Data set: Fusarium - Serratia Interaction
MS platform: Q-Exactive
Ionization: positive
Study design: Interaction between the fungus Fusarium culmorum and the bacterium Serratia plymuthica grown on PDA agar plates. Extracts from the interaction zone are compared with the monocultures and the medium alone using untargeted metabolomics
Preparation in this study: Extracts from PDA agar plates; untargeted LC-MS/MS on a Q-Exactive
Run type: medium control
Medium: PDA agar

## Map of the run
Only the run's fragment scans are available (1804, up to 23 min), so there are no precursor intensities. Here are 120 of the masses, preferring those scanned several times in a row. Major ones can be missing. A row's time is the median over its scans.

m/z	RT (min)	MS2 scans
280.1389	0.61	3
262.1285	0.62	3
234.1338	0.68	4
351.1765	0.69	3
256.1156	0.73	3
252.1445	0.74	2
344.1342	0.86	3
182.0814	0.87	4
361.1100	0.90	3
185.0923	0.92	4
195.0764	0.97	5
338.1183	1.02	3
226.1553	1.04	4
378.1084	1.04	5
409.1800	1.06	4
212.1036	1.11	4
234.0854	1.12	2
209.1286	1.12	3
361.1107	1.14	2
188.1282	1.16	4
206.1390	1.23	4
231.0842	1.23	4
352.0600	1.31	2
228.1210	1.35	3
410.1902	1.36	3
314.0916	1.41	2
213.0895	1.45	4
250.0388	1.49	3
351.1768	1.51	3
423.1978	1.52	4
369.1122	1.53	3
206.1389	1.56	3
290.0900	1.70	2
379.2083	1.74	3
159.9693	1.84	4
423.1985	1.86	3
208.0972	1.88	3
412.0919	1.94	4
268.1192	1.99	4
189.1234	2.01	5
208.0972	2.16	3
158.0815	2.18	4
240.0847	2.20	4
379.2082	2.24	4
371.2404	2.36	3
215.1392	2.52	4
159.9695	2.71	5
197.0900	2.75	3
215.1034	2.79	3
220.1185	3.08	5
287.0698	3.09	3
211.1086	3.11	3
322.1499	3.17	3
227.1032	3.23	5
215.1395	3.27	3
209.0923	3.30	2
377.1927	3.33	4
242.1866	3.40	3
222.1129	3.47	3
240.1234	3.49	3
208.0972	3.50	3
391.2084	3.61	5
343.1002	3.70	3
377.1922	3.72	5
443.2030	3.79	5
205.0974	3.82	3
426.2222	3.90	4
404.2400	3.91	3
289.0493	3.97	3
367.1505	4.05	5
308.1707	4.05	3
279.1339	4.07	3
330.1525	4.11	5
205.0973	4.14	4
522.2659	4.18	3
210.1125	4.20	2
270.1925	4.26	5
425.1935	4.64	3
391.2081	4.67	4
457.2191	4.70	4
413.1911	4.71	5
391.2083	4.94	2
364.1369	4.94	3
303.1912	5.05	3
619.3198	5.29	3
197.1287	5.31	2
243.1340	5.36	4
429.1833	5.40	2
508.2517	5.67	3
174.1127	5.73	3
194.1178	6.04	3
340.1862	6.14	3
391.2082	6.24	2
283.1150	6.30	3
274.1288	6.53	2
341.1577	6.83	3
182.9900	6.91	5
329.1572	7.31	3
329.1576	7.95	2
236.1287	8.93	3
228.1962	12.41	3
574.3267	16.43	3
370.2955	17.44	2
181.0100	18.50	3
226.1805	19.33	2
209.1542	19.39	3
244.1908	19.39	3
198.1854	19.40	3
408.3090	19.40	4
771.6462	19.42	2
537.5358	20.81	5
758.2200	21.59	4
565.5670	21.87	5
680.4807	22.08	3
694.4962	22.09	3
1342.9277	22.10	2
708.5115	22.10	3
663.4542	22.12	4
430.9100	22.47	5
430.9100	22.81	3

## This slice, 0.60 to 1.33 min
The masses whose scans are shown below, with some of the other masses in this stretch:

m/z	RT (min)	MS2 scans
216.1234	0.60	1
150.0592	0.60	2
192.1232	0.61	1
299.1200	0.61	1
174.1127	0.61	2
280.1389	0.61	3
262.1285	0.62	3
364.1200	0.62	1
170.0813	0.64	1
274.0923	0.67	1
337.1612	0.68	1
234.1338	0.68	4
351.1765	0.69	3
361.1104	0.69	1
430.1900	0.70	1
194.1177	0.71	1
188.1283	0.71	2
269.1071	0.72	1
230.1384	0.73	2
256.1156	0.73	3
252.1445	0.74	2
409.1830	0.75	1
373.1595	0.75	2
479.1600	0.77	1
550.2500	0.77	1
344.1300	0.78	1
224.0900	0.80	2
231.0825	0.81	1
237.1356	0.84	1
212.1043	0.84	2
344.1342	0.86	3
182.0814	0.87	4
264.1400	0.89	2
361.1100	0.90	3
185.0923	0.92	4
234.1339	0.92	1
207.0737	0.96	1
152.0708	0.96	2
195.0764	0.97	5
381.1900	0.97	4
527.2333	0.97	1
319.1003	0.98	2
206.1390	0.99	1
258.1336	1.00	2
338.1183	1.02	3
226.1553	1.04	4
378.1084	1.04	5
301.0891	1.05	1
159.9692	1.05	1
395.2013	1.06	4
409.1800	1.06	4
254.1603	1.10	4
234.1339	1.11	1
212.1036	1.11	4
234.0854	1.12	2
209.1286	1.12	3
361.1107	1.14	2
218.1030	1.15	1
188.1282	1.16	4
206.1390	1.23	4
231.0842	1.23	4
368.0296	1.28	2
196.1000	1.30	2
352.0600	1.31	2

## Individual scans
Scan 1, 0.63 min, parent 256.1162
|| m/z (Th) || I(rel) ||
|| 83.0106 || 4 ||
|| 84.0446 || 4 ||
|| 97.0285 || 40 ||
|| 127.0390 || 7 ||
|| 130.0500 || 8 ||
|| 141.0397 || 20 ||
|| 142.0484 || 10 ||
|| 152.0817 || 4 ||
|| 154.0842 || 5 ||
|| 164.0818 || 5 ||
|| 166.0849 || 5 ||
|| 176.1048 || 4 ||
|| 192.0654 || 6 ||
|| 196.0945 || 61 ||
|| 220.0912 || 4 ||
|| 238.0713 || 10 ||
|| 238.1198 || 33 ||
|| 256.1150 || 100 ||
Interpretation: Tentatively CC(C)CC(NC(C(=O)O)C(C)O)C(=O)O or a related isomer (C10H19NO5, [M+Na]+). Class: Carboxylic acids and derivatives.
Peaks:
m/z 83.0106 C2H4NaO2+
m/z 84.0446 C4H6NO+
m/z 97.0285 C5H5O2+
m/z 127.0390 C6H7O3+
m/z 130.0500 C5H8NO3+
m/z 142.0484 C4H9NNaO3+
m/z 154.0842 C6H13NNaO2+
m/z 166.0849 C7H13NNaO2+ (C3H6O3 lost)
m/z 176.1048 C9H15NNaO+ (CH4O4 lost)
m/z 196.0945 C8H15NNaO3+ (C2H4O2 lost)
m/z 256.1150 C10H19NNaO5+ precursor

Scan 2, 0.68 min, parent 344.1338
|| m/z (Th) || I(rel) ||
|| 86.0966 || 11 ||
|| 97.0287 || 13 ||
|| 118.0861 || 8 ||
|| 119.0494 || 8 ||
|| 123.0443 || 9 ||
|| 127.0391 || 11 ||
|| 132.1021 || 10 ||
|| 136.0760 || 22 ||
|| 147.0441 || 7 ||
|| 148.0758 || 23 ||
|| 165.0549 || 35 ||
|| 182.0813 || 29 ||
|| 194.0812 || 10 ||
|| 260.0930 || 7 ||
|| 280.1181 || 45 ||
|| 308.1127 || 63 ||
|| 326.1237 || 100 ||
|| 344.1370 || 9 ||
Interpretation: [M+H]+ of C15H21NO8; probably N-Fructosyl tyrosine, O=C(O)C(Cc1ccc(O)cc1)NCC1(O)OC(CO)C(O)C1O or a near isomer.
Structure candidates for C15H21NO8 [M+H]+, most likely first:
N-Fructosyl tyrosine, O=C(O)C(Cc1ccc(O)cc1)NCC1(O)OC(CO)C(O)C1O (0.26)
N-(1-deoxy-fructopyranos-1-yl)-tyrosine betaine, O=C(O)C(Cc1ccc(O)cc1)NCC1(O)OCC(O)C(O)C1O (0.15)
O=C(O)C(Cc1ccc(O)cc1)NCC(=O)C(O)C(O)C(O)CO (0.03)
none of these (0.56)
Peaks:
m/z 86.0966 C5H12N+
m/z 97.0287 C5H5O2+
m/z 118.0861 C5H12NO2+
m/z 119.0494 C8H7O+
m/z 123.0443 C7H7O2+
m/z 127.0391 C6H7O3+
m/z 132.1021 C6H14NO2+
m/z 136.0760 C8H10NO+
m/z 147.0441 C9H7O2+
m/z 148.0758 C9H10NO+
m/z 165.0549 C9H9O3+
m/z 182.0813 C9H12NO3+
m/z 194.0812 C10H12NO3+
m/z 260.0930 C14H14NO4+
m/z 280.1181 C14H18NO5+ (CH2O2 + H2O lost)
m/z 308.1127 C15H18NO6+ (2 H2O lost)
m/z 326.1237 C15H20NO7+ (H2O lost)
m/z 344.1370 C15H22NO8+ precursor

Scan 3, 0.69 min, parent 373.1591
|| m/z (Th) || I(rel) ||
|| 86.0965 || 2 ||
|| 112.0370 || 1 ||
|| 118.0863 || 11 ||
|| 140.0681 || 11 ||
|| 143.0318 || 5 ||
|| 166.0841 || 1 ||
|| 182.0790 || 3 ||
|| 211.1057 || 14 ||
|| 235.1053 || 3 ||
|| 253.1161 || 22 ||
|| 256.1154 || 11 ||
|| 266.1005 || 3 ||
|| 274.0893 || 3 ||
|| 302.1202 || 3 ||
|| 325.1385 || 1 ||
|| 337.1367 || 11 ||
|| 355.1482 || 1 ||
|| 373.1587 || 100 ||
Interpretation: Likely formula C14H26N2O8 ([M+Na]+, ion C14H26N2NaO8+).
Peaks:
m/z 86.0965 C5H12N+
m/z 112.0370 C3H7NNaO2+
m/z 118.0863 C5H12NO2+
m/z 140.0681 C5H11NNaO2+
m/z 143.0318 C4H8NaO4+
m/z 166.0841 C7H13NNaO2+
m/z 182.0790 C7H13NNaO3+
m/z 211.1057 C8H16N2NaO3+
m/z 235.1053 C10H16N2NaO3+
m/z 253.1161 C10H18N2NaO4+
m/z 256.1154 C10H19NNaO5+
m/z 266.1005 C11H17NNaO5+
m/z 274.0893 C9H17NNaO7+ (C5H9NO lost)
m/z 302.1202 C11H21NNaO7+ (C3H5NO lost)
m/z 325.1385 C13H22N2NaO6+ (CH4O2 lost)
m/z 355.1482 C14H24N2NaO7+ (H2O lost)
m/z 373.1587 C14H26N2NaO8+ precursor

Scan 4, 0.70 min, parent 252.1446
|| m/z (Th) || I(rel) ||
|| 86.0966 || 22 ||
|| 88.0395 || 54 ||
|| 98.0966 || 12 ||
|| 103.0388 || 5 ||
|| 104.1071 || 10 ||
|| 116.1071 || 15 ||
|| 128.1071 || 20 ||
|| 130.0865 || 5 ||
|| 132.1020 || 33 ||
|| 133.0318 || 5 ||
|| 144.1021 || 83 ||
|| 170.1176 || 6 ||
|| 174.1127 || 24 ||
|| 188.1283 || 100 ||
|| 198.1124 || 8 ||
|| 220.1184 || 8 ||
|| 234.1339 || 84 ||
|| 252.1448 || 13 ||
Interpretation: Likely formula C10H21NO6 ([M+H]+, ion C10H22NO6+).
Peaks:
m/z 86.0966 C5H12N+
m/z 88.0395 C3H6NO2+
m/z 98.0966 C6H12N+
m/z 103.0388 C4H7O3+
m/z 104.1071 C5H14NO+
m/z 116.1071 C6H14NO+
m/z 128.1071 C7H14NO+
m/z 130.0865 C6H12NO2+
m/z 132.1020 C6H14NO2+
m/z 144.1021 C7H14NO2+
m/z 170.1176 C9H16NO2+
m/z 174.1127 C8H16NO3+ (C2H6O3 lost)
m/z 188.1283 C9H18NO3+ (CH2O2 + H2O lost)
m/z 198.1124 C10H16NO3+ (3 H2O lost)
m/z 220.1184 C9H18NO5+ (CH4O lost)
m/z 234.1339 C10H20NO5+ (H2O lost)
m/z 252.1448 C10H22NO6+ precursor

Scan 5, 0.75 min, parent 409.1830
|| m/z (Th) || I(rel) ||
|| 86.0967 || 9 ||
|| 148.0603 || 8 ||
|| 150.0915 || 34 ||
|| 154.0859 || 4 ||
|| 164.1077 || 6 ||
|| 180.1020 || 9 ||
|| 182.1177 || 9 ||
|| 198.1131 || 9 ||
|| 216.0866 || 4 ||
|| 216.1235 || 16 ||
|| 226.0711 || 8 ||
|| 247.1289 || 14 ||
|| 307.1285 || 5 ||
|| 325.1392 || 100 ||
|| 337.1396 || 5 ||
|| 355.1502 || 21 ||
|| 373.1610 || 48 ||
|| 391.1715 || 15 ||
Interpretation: Likely formula C16H28N2O10 ([M+H]+, ion C16H29N2O10+). Class: Carboxylic acids and derivatives.
Structure candidates for C16H28N2O10 [M+H]+, most likely first:
N-(1-deoxyfructos-1-yl)-valyl-glutamate, CC(C)C(NCC1(O)OCC(O)C(O)C1O)C(=O)NC(CCC(=O)O)C(=O)O (0.11)
N-(1-deoxyfructos-1-yl)-isoleucyl-aspartate, CCC(C)C(NCC1(O)OCC(O)C(O)C1O)C(=O)NC(CC(=O)O)C(=O)O (0.03)
CC(C)C(NCC(=O)C(O)C(O)C(O)CO)C(=O)NC(CCC(=O)O)C(=O)O (in silico) (0.03)
none of these (0.83)
Peaks:
m/z 86.0967 C5H12N+
m/z 148.0603 C5H10NO4+
m/z 150.0915 C9H12NO+
m/z 154.0859 C8H12NO2+
m/z 164.1077 C10H14NO+
m/z 180.1020 C10H14NO2+
m/z 182.1177 C10H16NO2+
m/z 198.1131 C10H16NO3+
m/z 216.1235 C10H18NO4+
m/z 247.1289 C10H19N2O5+
m/z 307.1285 C15H19N2O5+
m/z 325.1392 C15H21N2O6+
m/z 337.1396 C16H21N2O6+
m/z 355.1502 C16H23N2O7+ (3 H2O lost)
m/z 373.1610 C16H25N2O8+ (2 H2O lost)
m/z 391.1715 C16H27N2O9+ (H2O lost)

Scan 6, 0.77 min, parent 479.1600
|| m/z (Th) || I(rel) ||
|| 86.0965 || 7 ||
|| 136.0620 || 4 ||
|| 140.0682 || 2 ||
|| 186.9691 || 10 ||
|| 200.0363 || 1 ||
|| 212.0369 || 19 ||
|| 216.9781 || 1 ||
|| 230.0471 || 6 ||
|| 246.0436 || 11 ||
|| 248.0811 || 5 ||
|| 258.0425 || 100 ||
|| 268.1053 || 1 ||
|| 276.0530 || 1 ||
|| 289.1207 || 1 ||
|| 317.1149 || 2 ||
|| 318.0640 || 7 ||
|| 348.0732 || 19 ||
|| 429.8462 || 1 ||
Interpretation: Small ions: 86.0965 C5H12N+. Ranked ion formulas (unconfirmed): C21H27N4O7S+, score 0.09. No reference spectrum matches.

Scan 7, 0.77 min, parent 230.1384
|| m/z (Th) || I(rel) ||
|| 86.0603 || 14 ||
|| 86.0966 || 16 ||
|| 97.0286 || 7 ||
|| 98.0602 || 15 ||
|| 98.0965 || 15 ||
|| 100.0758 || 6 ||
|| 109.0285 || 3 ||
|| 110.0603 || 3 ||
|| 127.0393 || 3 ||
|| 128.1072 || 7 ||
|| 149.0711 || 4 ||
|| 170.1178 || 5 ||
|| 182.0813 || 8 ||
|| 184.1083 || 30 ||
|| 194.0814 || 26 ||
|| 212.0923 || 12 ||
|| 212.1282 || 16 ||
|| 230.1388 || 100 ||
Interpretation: Tentative composition C11H20NO4+. This scan alone may not settle the call.
Peaks:
m/z 86.0603 C4H8NO+
m/z 86.0966 C5H12N+
m/z 97.0286 C5H5O2+
m/z 98.0602 C5H8NO+
m/z 98.0965 C6H12N+
m/z 100.0758 C5H10NO+
m/z 109.0285 C6H5O2+
m/z 110.0603 C6H8NO+
m/z 127.0393 C6H7O3+
m/z 128.1072 C7H14NO+
m/z 170.1178 C9H16NO2+ (C2H4O2 lost)
m/z 182.0813 C9H12NO3+
m/z 212.1282 C11H18NO3+ (H2O lost)
m/z 230.1388 C11H20NO4+ precursor

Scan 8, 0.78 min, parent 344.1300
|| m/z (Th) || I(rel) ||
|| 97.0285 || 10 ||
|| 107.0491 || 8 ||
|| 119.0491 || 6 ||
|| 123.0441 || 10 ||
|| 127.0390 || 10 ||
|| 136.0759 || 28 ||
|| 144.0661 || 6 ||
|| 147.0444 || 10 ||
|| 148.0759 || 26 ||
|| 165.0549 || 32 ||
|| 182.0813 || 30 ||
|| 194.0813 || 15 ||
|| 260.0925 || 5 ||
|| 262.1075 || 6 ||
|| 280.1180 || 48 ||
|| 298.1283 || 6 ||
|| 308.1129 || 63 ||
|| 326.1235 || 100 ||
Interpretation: Small ions: 144.0661 C6H10NO3+, 136.0759 C8H10NO+, 127.0390 C6H7O3+, 123.0441 C7H7O2+, 97.0285 C5H5O2+. Formula: undetermined. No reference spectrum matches.

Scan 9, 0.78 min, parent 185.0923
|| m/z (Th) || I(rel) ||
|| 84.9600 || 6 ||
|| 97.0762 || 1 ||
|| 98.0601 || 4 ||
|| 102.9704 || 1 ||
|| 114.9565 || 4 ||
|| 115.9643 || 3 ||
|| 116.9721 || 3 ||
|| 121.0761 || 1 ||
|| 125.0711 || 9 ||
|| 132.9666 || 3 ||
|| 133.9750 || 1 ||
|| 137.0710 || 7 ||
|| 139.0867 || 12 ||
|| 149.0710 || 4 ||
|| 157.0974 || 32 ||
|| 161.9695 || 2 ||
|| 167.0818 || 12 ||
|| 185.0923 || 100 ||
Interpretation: The ion is C8H13N2O3+.
Peaks:
m/z 98.0601 C5H8NO+ (C3H5NO2 lost)
m/z 121.0761 C7H9N2+ (CH2O2 + H2O lost)
m/z 125.0711 C6H9N2O+ (C2H4O2 lost)
m/z 137.0710 C7H9N2O+ (CH4O2 lost)
m/z 139.0867 C7H11N2O+ (CH2O2 lost)
m/z 149.0710 C8H9N2O+ (2 H2O lost)
m/z 157.0974 C7H13N2O2+ (CO lost)
m/z 167.0818 C8H11N2O2+ (H2O lost)
m/z 185.0923 C8H13N2O3+ precursor

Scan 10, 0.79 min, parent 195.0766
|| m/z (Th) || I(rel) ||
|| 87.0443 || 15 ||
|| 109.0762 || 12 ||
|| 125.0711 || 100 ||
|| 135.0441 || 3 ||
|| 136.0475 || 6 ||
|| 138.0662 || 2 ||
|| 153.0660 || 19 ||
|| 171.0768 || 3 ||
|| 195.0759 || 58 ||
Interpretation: The ion is C9H11N2O3+.
Peaks:
m/z 87.0443 C4H7O2+
m/z 109.0762 C6H9N2+ (C3H2O3 lost)
m/z 125.0711 C6H9N2O+ (C3H2O2 lost)
m/z 153.0660 C7H9N2O2+ (C2H2O lost)
m/z 195.0759 C9H11N2O3+ precursor

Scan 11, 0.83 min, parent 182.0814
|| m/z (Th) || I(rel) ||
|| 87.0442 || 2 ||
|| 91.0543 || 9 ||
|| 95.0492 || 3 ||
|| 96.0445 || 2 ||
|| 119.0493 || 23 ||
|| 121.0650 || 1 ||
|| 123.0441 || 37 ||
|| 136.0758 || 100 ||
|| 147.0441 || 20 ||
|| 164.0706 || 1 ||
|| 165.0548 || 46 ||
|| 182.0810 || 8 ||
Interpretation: Neutral formula C9H11NO3 ([M+H]+); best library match Tyrosine, SMILES NC(Cc1ccc(O)cc1)C(=O)O.
Peaks:
m/z 91.0543 C7H7+ (C2H5NO3 lost)
m/z 95.0492 C6H7O+ (C3H5NO2 lost)
m/z 119.0493 C8H7O+ (CH5NO2 lost)
m/z 121.0650 C8H9O+ (CH3NO2 lost)
m/z 123.0441 C7H7O2+ (C2H5NO lost)
m/z 136.0758 C8H10NO+ (CH2O2 lost)
m/z 147.0441 C9H7O2+ (H2O + NH3 lost)
m/z 165.0548 C9H9O3+ (NH3 lost)
m/z 182.0810 C9H12NO3+ precursor

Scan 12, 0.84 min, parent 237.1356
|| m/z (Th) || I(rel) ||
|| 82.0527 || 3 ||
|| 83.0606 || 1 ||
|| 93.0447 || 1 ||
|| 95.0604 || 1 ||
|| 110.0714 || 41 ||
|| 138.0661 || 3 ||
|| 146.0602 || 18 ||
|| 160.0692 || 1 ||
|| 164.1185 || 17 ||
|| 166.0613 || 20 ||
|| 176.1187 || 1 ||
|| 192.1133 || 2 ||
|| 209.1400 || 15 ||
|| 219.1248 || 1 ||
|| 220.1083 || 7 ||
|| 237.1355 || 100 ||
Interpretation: The ion is C11H17N4O2+.
Peaks:
m/z 110.0714 C5H8N3+
m/z 138.0661 C6H8N3O+ (C5H9NO lost)
m/z 146.0602 C9H8NO+ (C2H9N3O lost)
m/z 164.1185 C9H14N3+ (C2H3NO2 lost)
m/z 166.0613 C7H8N3O2+ (C4H9N lost)
m/z 192.1133 C10H14N3O+ (CH3NO lost)
m/z 209.1400 C10H17N4O+ (CO lost)
m/z 220.1083 C11H14N3O2+ (NH3 lost)
m/z 237.1355 C11H17N4O2+ precursor

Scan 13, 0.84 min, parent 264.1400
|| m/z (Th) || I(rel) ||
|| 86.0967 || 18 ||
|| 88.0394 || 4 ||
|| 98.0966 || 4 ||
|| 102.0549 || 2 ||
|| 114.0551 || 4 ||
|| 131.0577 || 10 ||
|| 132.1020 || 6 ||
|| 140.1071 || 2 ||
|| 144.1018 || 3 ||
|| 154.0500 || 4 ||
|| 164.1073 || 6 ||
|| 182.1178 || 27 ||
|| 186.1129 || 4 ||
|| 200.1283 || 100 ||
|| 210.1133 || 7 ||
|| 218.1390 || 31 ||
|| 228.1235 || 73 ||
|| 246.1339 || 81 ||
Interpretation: Small ions: 164.1073 C10H14NO+, 86.0967 C5H12N+. Formula: undetermined. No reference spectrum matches.

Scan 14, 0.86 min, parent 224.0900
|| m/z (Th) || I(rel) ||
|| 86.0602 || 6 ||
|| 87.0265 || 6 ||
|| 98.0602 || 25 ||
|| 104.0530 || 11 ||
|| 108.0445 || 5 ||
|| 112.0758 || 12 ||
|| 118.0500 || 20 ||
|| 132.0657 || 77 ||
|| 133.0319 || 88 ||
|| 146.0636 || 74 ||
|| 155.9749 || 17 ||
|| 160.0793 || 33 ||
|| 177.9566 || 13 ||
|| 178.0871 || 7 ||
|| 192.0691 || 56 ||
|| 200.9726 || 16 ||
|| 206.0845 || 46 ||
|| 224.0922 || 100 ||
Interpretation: Tentative composition C11H14NO4+. Some main peaks are unassigned, so the spectrum may be mixed.

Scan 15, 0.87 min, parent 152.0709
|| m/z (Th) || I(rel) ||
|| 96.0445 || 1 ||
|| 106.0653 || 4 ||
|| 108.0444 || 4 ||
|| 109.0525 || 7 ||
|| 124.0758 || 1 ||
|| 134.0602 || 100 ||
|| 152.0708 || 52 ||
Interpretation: Likely formula C8H9NO2 ([M+H]+, ion C8H10NO2+).
Peaks:
m/z 134.0602 C8H8NO+ (H2O lost)
m/z 152.0708 C8H10NO2+ precursor

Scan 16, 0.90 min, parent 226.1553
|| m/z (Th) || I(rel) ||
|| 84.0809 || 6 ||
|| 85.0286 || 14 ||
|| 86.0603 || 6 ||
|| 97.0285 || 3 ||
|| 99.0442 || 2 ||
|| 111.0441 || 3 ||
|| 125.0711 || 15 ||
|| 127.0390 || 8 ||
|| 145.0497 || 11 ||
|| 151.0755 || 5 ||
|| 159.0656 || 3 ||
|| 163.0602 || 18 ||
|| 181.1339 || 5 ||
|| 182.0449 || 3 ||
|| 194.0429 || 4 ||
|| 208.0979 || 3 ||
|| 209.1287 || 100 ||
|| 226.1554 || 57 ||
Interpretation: Tentative composition C11H20N3O2+.
Structure candidates for C11H19N3O2 [M+H]+, most likely first:
NCCCCC1NC(=O)C2CCCN2C1=O (0.24)
none of these (0.76)
Peaks:
m/z 84.0809 C5H10N+
m/z 85.0286 C4H5O2+
m/z 86.0603 C4H8NO+
m/z 125.0711 C6H9N2O+
m/z 151.0755 C9H11O2+ (C2H9N3 lost)
m/z 181.1339 C10H17N2O+ (CH3NO lost)
m/z 209.1287 C11H17N2O2+ (NH3 lost)
m/z 226.1554 C11H20N3O2+ precursor

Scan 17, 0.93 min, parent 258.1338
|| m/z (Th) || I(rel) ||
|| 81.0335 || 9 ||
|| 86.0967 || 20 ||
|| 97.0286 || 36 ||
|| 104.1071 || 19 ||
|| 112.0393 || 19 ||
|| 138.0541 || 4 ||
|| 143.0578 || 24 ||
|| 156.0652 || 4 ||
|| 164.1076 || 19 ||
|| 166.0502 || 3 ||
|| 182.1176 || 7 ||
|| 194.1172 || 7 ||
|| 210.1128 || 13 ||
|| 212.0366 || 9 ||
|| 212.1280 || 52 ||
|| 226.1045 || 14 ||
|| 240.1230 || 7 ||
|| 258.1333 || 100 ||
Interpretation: The ion is C12H20NO5+.
Peaks:
m/z 81.0335 C5H5O+
m/z 86.0967 C5H12N+
m/z 97.0286 C5H5O2+
m/z 104.1071 C5H14NO+
m/z 112.0393 C5H6NO2+
m/z 138.0541 C7H8NO2+
m/z 156.0652 C7H10NO3+
m/z 164.1076 C10H14NO+ (C2H6O4 lost)
m/z 182.1176 C10H16NO2+ (C2H4O3 lost)
m/z 194.1172 C11H16NO2+ (CH2O2 + H2O lost)
m/z 210.1128 C11H16NO3+ (CH4O2 lost)
m/z 212.1280 C11H18NO3+ (CH2O2 lost)
m/z 240.1230 C12H18NO4+ (H2O lost)
m/z 258.1333 C12H20NO5+ precursor

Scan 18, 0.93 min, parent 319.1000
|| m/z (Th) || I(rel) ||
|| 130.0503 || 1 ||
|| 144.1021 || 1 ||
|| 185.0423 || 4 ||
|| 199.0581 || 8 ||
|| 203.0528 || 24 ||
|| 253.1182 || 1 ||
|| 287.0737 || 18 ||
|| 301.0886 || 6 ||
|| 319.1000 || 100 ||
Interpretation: Likely formula C11H20O9 ([M+Na]+, ion C11H20NaO9+).
Peaks:
m/z 185.0423 C6H10NaO5+
m/z 199.0581 C7H12NaO5+
m/z 203.0528 C6H12NaO6+
m/z 287.0737 C10H16NaO8+ (CH4O lost)
m/z 301.0886 C11H18NaO8+ (H2O lost)
m/z 319.1000 C11H20NaO9+ precursor

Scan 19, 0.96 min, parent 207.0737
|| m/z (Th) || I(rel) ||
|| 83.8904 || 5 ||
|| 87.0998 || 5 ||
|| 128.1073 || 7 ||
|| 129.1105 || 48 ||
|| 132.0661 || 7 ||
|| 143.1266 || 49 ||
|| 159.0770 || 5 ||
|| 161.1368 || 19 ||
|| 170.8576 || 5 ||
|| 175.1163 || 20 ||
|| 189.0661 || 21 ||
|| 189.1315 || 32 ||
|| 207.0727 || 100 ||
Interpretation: The ion is C8H12N2NaO3+. This ion alone may not settle the call. Some main peaks are unassigned, so the spectrum may be mixed.

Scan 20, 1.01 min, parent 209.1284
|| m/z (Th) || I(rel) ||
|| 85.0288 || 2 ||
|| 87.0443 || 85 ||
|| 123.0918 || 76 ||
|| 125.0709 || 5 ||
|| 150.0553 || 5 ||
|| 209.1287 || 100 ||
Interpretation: The ion is C11H17N2O2+.
Peaks:
m/z 87.0443 C4H7O2+
m/z 123.0918 C7H11N2+ (C4H6O2 lost)
m/z 125.0709 C6H9N2O+ (C5H8O lost)
m/z 150.0553 C8H8NO2+ (C3H9N lost)
m/z 209.1287 C11H17N2O2+ precursor

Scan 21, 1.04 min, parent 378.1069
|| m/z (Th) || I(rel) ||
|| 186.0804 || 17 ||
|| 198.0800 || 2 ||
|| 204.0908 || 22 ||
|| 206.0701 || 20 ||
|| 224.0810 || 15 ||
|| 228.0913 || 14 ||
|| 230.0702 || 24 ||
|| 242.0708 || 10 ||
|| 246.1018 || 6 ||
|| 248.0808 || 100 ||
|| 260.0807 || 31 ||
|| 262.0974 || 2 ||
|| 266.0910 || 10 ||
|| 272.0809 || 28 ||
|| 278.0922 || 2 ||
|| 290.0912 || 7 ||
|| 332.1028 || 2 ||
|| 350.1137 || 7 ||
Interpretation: Ranked ion formulas (unconfirmed): C11H26NO9P2+, score 0.18. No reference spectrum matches.

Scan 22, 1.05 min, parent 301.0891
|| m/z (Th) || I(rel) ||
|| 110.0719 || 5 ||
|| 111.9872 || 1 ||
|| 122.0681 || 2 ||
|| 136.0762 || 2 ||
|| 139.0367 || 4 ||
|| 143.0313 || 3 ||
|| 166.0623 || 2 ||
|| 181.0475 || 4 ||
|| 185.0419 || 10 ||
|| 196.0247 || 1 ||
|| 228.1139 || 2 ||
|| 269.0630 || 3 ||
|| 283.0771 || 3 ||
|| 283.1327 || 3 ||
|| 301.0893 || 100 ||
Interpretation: Losses from the precursor: CH4O to 269.0630, C6H10O5 to 139.0367. Formula: undetermined. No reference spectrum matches.

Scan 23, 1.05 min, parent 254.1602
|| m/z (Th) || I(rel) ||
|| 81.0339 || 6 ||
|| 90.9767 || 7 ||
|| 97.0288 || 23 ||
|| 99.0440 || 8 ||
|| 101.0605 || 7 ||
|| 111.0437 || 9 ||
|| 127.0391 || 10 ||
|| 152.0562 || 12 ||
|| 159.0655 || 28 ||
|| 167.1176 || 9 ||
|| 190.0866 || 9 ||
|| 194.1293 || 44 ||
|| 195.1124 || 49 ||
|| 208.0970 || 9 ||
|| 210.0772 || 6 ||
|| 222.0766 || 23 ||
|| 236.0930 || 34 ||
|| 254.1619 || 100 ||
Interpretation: Formula: undetermined. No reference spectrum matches.

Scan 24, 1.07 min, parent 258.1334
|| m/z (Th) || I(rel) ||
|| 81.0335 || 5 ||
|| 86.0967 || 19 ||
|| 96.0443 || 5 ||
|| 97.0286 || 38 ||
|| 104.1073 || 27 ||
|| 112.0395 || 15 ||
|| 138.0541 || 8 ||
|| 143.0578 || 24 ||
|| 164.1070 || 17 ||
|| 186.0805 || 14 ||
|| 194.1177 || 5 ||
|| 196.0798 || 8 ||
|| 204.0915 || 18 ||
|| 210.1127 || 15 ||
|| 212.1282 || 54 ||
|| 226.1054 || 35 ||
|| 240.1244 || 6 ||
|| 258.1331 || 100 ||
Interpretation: Tentative composition C12H20NO5+.
Peaks:
m/z 81.0335 C5H5O+
m/z 86.0967 C5H12N+
m/z 96.0443 C5H6NO+
m/z 97.0286 C5H5O2+
m/z 104.1073 C5H14NO+
m/z 112.0395 C5H6NO2+
m/z 138.0541 C7H8NO2+
m/z 164.1070 C10H14NO+ (C2H6O4 lost)
m/z 194.1177 C11H16NO2+ (CH2O2 + H2O lost)
m/z 210.1127 C11H16NO3+ (CH4O2 lost)
m/z 212.1282 C11H18NO3+ (CH2O2 lost)
m/z 240.1244 C12H18NO4+ (H2O lost)
m/z 258.1331 C12H20NO5+ precursor

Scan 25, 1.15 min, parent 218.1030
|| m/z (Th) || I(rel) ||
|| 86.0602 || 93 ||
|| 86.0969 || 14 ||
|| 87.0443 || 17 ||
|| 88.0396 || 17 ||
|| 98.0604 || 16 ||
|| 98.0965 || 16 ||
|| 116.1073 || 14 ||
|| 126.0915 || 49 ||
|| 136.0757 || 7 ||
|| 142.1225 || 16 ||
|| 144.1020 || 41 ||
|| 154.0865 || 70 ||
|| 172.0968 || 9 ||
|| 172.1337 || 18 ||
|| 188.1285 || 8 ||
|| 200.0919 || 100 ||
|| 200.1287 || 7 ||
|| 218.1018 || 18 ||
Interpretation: Likely formula C9H15NO5 ([M+H]+, ion C9H16NO5+).
Structure candidates for C9H15NO5 [M+H]+, most likely first:
5-(3-carboxypropylamino)-5-oxopentanoic acid, O=C(O)CCCNC(=O)CCCC(=O)O (in silico) (0.10)
none of these (0.90)
Peaks:
m/z 86.0602 C4H8NO+
m/z 86.0969 C5H12N+
m/z 87.0443 C4H7O2+
m/z 88.0396 C3H6NO2+
m/z 98.0604 C5H8NO+
m/z 98.0965 C6H12N+
m/z 116.1073 C6H14NO+
m/z 126.0915 C7H12NO+ (C2H4O4 lost)
m/z 136.0757 C8H10NO+
m/z 144.1020 C7H14NO2+ (C2H2O3 lost)
m/z 154.0865 C8H12NO2+ (CH2O2 + H2O lost)
m/z 172.0968 C8H14NO3+ (CH2O2 lost)
m/z 200.0919 C9H14NO4+ (H2O lost)
m/z 218.1018 C9H16NO5+ precursor

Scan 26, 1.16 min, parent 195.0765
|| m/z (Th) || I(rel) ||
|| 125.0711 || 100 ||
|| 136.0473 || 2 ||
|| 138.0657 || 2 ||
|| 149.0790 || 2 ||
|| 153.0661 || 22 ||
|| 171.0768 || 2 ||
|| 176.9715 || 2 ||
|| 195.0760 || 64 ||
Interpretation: The ion is C9H11N2O3+.
Peaks:
m/z 125.0711 C6H9N2O+ (C3H2O2 lost)
m/z 153.0661 C7H9N2O2+ (C2H2O lost)
m/z 195.0760 C9H11N2O3+ precursor

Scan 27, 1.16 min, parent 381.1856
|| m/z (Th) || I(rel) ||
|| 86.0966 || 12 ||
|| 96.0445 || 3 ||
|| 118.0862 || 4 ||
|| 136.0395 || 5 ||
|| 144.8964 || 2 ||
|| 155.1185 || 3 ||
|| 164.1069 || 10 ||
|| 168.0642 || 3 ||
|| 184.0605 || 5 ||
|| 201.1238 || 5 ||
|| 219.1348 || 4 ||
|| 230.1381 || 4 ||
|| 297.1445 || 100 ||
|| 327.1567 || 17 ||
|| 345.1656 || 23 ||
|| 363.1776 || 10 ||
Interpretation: Losses from the precursor: 2 H2O to 345.1656. Small ions: 86.0966 C5H12N+. Ranked ion formulas (unconfirmed): C15H29N2O9+, score 0.34. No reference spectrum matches.

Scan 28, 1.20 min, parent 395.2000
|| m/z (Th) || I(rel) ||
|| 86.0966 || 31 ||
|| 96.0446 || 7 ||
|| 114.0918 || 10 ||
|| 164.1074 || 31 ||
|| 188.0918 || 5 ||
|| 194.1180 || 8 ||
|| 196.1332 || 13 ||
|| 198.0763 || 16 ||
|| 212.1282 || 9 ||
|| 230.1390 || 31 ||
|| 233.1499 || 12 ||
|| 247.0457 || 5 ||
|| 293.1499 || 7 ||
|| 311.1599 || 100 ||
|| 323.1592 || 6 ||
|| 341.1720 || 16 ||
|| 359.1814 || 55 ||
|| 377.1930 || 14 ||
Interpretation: Small ions: 164.1074 C10H14NO+, 114.0918 C6H12NO+, 96.0446 C5H6NO+, 86.0966 C5H12N+. Formula: undetermined. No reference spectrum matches.

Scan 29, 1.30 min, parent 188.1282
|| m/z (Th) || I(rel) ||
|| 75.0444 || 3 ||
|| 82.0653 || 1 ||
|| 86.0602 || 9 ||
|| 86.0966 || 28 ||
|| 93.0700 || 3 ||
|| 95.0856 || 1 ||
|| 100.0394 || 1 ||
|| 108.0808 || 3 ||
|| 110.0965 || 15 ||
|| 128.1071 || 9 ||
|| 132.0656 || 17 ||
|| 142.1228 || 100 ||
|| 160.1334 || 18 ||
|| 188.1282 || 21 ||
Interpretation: The ion is C9H18NO3+.
Peaks:
m/z 86.0602 C4H8NO+
m/z 86.0966 C5H12N+
m/z 110.0965 C7H12N+ (C2H6O3 lost)
m/z 128.1071 C7H14NO+ (C2H4O2 lost)
m/z 132.0656 C5H10NO3+ (C4H8 lost)
m/z 142.1228 C8H16NO+ (CH2O2 lost)
m/z 160.1334 C8H18NO2+ (CO lost)
m/z 188.1282 C9H18NO3+ precursor

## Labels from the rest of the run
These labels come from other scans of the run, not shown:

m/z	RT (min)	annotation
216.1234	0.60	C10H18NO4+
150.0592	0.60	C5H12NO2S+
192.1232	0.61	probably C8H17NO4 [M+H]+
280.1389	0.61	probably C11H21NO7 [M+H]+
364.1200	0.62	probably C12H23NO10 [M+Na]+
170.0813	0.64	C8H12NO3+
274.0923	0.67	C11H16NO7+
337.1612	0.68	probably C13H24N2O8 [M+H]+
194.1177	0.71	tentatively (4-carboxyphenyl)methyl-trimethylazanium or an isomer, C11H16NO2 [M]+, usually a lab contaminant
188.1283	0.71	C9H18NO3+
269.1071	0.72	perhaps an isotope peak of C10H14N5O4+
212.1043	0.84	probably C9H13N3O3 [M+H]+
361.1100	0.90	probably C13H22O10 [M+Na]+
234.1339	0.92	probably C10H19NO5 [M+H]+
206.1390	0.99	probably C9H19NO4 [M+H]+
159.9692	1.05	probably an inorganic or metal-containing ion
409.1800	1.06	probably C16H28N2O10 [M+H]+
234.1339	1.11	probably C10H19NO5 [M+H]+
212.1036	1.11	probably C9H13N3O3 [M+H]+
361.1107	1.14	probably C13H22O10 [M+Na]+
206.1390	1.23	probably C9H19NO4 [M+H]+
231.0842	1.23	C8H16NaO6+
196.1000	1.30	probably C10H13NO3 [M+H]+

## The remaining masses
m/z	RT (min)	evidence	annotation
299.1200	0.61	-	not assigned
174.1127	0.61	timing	probably [M+H-H2O]+ of the molecule that gives 192.1232 (C8H17NO4)
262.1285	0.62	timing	probably [M+H-H2O]+ of the molecule that gives 280.1389 (C11H21NO7)
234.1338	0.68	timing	probably [M+H]+ of the molecule that gives 256.1156 (tentatively CC(C)CC(NC(C(=O)O)C(C)O)C(=O)O or an isomer)
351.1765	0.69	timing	probably [M+H]+ of the molecule that gives 373.1595 (C14H26N2O8)
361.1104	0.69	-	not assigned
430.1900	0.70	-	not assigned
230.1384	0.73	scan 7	tentatively C11H20NO4+
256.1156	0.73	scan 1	tentatively CC(C)CC(NC(C(=O)O)C(C)O)C(=O)O or an isomer, C10H19NO5 [M+Na]+
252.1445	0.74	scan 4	probably C10H21NO6 [M+H]+
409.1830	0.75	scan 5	probably C16H28N2O10 [M+H]+
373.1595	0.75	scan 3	probably C14H26N2O8 [M+Na]+
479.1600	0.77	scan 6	not assigned
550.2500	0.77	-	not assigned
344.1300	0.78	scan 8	not assigned
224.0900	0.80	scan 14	tentatively C11H14NO4+ (the spectrum may be mixed)
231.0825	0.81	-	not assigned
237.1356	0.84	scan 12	C11H17N4O2+
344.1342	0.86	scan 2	likely N-Fructosyl tyrosine or an isomer, C15H21NO8 [M+H]+
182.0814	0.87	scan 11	putatively Tyrosine, C9H11NO3 [M+H]+
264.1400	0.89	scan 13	not assigned
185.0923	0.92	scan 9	C8H13N2O3+
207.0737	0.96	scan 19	probably C8H12N2NaO3+ (the spectrum may be mixed)
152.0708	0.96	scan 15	probably C8H9NO2 [M+H]+
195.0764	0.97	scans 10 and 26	C9H11N2O3+
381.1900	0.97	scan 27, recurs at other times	not assigned (perhaps background, or a peak's tail)
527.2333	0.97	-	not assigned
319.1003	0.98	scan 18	probably C11H20O9 [M+Na]+
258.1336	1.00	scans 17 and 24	C12H20NO5+
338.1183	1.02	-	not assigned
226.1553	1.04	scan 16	tentatively C11H20N3O2+
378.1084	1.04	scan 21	not assigned
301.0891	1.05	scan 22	not assigned
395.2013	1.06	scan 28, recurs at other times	not assigned (perhaps background, or a peak's tail)
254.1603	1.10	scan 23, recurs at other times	not assigned (perhaps background, or a peak's tail)
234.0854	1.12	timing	probably [M+Na]+ of the molecule that gives 212.1036 (C9H13N3O3)
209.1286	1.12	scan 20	C11H17N2O2+
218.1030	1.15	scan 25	probably C9H15NO5 [M+H]+
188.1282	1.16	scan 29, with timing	probably [M+H-H2O]+ of the molecule that gives 206.1390 (C9H19NO4)
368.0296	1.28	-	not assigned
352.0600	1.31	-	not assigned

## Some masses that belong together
- At 0.61 min, 2 masses probably come from one molecule, C8H17NO4: 192.1232 [M+H]+ and 174.1127 [M+H-H2O]+.
- At 0.61 min, 2 masses probably come from one molecule, C11H21NO7: 280.1389 [M+H]+ and 262.1285 [M+H-H2O]+.
- At 0.73 min, 2 masses probably come from one molecule, tentatively CC(C)CC(NC(C(=O)O)C(C)O)C(=O)O or an isomer (C10H19NO5): 256.1156 [M+Na]+ and 234.1338 [M+H]+.
- At 0.75 min, 2 masses probably come from one molecule, C14H26N2O8: 373.1595 [M+Na]+ and 351.1765 [M+H]+.
- At 1.11 min, 2 masses probably come from one molecule, C9H13N3O3: 212.1036 [M+H]+ and 234.0854 [M+Na]+.
- At 1.23 min, 2 masses probably come from one molecule, C9H19NO4: 206.1390 [M+H]+ and 188.1282 [M+H-H2O]+.